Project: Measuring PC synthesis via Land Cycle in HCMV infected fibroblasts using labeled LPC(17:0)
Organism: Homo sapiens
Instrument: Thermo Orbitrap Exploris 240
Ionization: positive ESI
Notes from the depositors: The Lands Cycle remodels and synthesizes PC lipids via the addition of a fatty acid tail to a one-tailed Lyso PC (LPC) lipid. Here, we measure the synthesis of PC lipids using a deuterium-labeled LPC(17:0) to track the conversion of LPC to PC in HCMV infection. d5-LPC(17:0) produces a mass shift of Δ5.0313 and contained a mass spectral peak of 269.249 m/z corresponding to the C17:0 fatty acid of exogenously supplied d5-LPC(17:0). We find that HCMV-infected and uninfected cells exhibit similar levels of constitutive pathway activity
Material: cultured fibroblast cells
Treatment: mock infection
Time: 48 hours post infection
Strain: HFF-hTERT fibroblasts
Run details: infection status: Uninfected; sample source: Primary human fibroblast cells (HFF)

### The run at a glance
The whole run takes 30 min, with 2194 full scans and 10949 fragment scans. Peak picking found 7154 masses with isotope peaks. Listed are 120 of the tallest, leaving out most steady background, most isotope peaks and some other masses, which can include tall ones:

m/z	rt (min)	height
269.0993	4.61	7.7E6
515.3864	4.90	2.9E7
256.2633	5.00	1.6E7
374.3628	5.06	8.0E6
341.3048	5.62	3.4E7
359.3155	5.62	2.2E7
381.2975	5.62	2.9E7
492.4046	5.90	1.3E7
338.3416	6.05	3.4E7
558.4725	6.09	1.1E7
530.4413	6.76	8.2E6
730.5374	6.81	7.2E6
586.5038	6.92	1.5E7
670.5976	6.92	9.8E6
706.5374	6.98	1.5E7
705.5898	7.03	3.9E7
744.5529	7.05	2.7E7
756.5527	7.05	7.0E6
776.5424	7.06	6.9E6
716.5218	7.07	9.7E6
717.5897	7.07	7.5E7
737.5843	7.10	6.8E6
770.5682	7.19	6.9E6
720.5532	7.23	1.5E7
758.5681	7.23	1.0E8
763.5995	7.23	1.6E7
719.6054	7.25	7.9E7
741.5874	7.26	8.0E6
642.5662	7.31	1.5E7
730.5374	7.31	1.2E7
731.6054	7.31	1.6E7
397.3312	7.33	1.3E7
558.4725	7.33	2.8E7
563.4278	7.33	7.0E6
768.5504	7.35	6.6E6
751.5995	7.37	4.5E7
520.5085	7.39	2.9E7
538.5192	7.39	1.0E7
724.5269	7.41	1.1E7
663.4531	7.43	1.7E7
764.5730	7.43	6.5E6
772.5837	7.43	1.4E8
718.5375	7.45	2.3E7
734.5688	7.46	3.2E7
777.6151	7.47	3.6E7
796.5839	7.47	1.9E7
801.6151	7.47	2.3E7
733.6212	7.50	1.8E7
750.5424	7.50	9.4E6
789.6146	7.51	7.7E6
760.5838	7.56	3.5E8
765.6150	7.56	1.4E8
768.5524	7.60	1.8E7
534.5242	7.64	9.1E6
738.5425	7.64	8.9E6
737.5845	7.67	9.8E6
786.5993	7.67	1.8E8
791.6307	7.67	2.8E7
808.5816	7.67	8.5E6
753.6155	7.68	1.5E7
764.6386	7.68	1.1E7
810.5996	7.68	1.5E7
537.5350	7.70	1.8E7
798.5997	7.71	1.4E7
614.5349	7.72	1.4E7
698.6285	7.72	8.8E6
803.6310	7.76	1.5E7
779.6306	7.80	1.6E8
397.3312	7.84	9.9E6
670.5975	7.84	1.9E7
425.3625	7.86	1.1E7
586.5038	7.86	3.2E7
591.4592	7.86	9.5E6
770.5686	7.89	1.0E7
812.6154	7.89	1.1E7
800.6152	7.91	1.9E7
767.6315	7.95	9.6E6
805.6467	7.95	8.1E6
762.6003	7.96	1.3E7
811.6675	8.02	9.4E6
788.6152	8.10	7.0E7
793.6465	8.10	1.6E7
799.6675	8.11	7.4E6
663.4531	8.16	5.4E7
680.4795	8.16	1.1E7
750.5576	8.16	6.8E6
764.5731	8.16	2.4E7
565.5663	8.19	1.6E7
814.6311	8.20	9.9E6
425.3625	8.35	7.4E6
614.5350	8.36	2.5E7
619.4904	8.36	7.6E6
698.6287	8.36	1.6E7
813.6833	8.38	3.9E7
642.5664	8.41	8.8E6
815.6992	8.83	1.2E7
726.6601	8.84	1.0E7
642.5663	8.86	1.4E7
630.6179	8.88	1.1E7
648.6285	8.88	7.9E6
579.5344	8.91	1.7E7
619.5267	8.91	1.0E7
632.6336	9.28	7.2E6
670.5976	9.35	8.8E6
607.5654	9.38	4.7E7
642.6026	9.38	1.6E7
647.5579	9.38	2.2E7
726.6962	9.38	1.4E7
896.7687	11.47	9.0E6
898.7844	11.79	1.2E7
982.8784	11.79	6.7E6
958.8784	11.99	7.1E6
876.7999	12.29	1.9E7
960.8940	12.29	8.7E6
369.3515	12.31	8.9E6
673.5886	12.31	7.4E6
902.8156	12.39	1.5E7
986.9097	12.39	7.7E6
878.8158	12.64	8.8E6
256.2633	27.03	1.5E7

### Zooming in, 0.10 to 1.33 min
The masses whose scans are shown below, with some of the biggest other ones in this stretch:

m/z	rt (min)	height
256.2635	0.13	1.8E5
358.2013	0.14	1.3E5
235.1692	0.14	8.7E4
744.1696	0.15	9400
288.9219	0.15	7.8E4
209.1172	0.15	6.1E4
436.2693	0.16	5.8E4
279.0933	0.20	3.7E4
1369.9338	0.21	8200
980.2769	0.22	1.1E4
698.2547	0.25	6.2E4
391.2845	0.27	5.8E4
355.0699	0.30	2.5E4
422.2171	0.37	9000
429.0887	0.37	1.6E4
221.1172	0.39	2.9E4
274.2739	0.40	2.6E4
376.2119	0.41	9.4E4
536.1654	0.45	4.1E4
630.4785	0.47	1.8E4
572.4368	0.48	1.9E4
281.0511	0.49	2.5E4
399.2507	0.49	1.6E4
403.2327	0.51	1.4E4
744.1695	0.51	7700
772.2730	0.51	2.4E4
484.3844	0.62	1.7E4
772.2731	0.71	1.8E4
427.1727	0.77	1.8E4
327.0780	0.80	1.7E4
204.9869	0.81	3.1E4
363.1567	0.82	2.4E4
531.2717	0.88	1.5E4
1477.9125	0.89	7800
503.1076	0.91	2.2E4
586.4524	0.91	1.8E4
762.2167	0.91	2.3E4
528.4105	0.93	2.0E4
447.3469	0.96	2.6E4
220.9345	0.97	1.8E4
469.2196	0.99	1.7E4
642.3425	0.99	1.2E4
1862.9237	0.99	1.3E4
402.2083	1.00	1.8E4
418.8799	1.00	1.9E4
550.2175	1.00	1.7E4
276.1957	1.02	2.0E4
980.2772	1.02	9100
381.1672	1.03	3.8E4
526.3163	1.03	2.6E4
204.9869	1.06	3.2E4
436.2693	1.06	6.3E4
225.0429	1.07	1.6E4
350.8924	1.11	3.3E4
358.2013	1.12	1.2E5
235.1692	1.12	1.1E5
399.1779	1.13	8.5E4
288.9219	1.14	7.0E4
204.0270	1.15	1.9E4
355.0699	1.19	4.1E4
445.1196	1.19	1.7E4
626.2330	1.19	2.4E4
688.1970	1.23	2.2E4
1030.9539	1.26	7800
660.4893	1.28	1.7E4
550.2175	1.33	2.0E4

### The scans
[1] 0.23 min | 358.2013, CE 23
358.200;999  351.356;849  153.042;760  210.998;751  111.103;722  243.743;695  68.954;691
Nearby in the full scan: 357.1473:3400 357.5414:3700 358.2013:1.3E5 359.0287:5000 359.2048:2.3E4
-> Ion formula probably C21H28NO4+. A better scan would help confirm this. Some main peaks are unassigned, so the spectrum may be mixed.

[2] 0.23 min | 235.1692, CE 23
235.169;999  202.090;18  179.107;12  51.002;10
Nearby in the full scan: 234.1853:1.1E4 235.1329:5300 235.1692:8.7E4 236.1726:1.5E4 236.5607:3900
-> Ion formula C15H23O2+; adduct and structure open. A better scan would help confirm this.

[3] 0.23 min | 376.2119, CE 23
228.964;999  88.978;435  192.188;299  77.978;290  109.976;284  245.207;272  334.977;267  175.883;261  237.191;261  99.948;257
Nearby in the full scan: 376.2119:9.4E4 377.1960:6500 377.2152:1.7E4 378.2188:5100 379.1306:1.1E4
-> Ion formula probably C21H30NO5+. Another ion of the same compound would help confirm this. Some main peaks are unassigned, so the spectrum may be mixed.

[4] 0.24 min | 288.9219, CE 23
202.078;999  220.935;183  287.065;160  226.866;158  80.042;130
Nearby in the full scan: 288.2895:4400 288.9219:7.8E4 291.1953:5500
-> Reads as inorganic or metal-containing ion. A better scan would help confirm this. (p = 0.78)

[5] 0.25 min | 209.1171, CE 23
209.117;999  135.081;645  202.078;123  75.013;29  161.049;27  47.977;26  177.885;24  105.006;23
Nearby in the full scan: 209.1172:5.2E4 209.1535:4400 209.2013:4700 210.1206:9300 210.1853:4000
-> Ion formula probably C12H17O3+. (p = 0.85).
Assigned peaks:
- 209.117 precursor
- 135.081 C9H11O+ (loss of C3H6O2)

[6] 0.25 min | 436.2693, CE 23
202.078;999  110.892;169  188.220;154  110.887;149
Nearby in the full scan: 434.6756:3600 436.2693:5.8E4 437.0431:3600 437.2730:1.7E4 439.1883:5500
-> Ion formula probably C24H38NO6+. (p = 0.60).
Assigned peaks:
- 202.078 C16H10+•

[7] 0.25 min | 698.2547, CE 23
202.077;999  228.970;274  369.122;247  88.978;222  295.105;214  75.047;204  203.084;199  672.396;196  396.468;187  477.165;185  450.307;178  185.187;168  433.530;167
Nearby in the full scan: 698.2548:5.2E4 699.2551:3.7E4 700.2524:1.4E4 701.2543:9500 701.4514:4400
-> No confident formula. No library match.

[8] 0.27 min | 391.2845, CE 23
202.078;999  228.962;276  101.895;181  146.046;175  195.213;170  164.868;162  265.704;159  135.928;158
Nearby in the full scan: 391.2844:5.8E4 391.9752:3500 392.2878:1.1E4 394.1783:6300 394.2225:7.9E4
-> Candidate ion formulas, none certain: C24H39O4+ 0.08. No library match.

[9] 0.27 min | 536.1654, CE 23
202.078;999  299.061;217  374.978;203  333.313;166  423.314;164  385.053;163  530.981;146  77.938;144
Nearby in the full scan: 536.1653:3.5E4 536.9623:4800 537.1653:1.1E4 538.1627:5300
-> Reads as siloxane background ion. A better scan would help confirm this. (p = 0.93)

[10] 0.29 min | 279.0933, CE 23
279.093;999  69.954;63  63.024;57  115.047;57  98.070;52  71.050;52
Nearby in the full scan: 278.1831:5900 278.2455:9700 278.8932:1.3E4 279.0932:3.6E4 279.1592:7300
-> Ion formula probably C8H15N4O7+.

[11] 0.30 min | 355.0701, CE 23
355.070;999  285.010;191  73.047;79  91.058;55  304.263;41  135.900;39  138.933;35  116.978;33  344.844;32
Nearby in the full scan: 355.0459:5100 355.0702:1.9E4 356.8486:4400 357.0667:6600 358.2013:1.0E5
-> Reads as siloxane background ion. (p = 0.95)

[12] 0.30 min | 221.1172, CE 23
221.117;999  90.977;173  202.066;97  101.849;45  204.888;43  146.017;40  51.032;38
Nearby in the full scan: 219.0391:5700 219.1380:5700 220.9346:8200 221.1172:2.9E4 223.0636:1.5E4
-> Ion formula probably C13H17O3+. Possibly formed in the source.

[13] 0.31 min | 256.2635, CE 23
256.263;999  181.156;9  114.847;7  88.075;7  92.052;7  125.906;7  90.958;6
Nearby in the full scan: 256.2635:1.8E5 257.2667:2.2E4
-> Ion formula probably C16H34NO+.

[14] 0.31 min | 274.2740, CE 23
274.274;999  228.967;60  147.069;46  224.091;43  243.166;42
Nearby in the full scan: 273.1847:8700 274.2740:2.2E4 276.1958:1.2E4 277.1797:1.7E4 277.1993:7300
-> Ion formula probably C16H36NO2+.

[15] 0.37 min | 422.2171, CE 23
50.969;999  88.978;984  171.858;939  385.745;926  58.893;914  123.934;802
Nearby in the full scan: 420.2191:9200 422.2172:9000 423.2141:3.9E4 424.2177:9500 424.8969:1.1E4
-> Ion formula probably C22H32NO7+. A better scan would help confirm this. Some main peaks are unassigned, so the spectrum may be mixed.

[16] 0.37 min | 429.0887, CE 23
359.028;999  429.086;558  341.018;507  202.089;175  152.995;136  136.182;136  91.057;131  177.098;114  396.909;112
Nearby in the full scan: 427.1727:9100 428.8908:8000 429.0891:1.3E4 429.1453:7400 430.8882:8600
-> Reads as siloxane background ion. (p = 0.95) The spectrum may be mixed.

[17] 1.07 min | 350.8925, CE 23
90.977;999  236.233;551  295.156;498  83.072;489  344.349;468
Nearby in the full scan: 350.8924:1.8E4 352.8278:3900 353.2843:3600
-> Reads as inorganic or metal-containing ion. A better scan would help confirm this. (p = 0.78)

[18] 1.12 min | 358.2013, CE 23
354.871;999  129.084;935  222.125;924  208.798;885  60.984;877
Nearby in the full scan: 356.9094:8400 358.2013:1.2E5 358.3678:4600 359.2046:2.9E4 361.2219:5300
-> Ion formula probably C21H28NO4+. Some main peaks are unassigned, so the spectrum may be mixed.

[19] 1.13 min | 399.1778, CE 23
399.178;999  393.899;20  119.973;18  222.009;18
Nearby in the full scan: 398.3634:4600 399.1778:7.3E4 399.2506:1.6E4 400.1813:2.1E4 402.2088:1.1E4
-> Ion formula probably C21H28NaO6+. Another ion of the same compound would help confirm this.

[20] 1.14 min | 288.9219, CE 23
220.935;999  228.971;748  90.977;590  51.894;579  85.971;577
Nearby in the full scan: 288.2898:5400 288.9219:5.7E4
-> Reads as inorganic or metal-containing ion. (p = 0.65)

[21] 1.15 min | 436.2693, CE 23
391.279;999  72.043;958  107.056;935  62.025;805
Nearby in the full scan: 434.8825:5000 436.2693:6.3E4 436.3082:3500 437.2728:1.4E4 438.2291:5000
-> Ion formula probably C24H38NO6+.

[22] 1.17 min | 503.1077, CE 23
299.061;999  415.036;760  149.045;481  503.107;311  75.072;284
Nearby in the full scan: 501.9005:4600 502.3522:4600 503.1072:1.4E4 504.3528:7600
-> Reads as siloxane background ion. A better scan would help confirm this. (p = 0.93)

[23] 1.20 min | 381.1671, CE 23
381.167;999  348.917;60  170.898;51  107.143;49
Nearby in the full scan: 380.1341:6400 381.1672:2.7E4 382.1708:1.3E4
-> Ion formula probably C21H26NaO5+. Another ion of the same compound would help confirm this.

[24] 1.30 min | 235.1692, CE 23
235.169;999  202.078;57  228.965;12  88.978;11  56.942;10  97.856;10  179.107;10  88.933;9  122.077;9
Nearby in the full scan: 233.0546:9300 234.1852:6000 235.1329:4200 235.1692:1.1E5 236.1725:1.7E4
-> Ion formula probably C15H23O2+.

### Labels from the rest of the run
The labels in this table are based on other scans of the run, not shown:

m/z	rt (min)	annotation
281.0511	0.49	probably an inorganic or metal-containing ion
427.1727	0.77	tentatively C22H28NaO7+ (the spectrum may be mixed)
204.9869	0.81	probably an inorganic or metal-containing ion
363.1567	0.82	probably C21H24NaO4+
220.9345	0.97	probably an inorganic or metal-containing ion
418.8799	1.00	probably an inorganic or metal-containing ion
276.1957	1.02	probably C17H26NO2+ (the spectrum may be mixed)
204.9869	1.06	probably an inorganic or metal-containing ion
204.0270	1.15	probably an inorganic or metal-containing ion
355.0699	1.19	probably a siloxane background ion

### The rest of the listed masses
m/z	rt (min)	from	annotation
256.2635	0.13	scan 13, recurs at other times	tentatively C16H34NO+ (perhaps background, or a peak's tail)
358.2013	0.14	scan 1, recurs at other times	tentatively C21H28NO4+ (the spectrum may be mixed) (perhaps background, or a peak's tail)
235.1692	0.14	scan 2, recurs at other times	probably C15H23O2+ (perhaps background, or a peak's tail)
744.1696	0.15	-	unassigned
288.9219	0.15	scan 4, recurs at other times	probably an inorganic or metal-containing ion (perhaps background, or a peak's tail)
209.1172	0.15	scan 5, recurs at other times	tentatively C12H17O3+ (perhaps background, or a peak's tail)
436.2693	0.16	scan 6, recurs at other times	tentatively C24H38NO6+ (perhaps background, or a peak's tail)
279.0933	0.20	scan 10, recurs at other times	tentatively C8H15N4O7+ (perhaps background, or a peak's tail)
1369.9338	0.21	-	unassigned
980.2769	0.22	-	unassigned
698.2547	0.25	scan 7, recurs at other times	unassigned (perhaps background, or a peak's tail)
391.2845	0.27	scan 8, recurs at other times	unassigned (perhaps background, or a peak's tail)
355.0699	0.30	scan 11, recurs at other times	probably a siloxane background ion (perhaps background, or a peak's tail)
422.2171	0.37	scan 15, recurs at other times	tentatively C22H32NO7+ (the spectrum may be mixed) (perhaps background, or a peak's tail)
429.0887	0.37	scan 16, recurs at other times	probably a siloxane background ion (perhaps background, or a peak's tail)
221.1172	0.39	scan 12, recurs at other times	tentatively C13H17O3+ (perhaps background, or a peak's tail)
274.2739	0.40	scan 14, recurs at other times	tentatively C16H36NO2+ (perhaps background, or a peak's tail)
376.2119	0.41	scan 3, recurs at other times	tentatively C21H30NO5+ (the spectrum may be mixed) (perhaps background, or a peak's tail)
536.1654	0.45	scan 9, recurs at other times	probably a siloxane background ion (perhaps background, or a peak's tail)
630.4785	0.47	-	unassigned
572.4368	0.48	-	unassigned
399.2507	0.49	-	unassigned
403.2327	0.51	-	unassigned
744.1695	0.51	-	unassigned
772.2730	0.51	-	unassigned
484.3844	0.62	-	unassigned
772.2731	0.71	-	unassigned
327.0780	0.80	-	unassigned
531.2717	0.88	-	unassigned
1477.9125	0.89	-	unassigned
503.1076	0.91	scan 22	probably a siloxane background ion
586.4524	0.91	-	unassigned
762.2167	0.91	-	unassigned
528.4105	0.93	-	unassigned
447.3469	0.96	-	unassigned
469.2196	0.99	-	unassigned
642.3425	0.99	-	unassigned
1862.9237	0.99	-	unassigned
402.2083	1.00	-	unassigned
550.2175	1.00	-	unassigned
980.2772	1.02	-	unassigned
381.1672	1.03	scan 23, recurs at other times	tentatively C21H26NaO5+ (perhaps background, or a peak's tail)
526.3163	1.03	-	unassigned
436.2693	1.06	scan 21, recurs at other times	tentatively C24H38NO6+ (perhaps background, or a peak's tail)
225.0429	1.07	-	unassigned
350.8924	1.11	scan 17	probably an inorganic or metal-containing ion
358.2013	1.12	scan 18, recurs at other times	tentatively C21H28NO4+ (the spectrum may be mixed) (perhaps background, or a peak's tail)
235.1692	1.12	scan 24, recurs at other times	tentatively C15H23O2+ (perhaps background, or a peak's tail)
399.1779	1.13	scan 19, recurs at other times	tentatively C21H28NaO6+ (perhaps background, or a peak's tail)
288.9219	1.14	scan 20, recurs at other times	probably an inorganic or metal-containing ion (perhaps background, or a peak's tail)
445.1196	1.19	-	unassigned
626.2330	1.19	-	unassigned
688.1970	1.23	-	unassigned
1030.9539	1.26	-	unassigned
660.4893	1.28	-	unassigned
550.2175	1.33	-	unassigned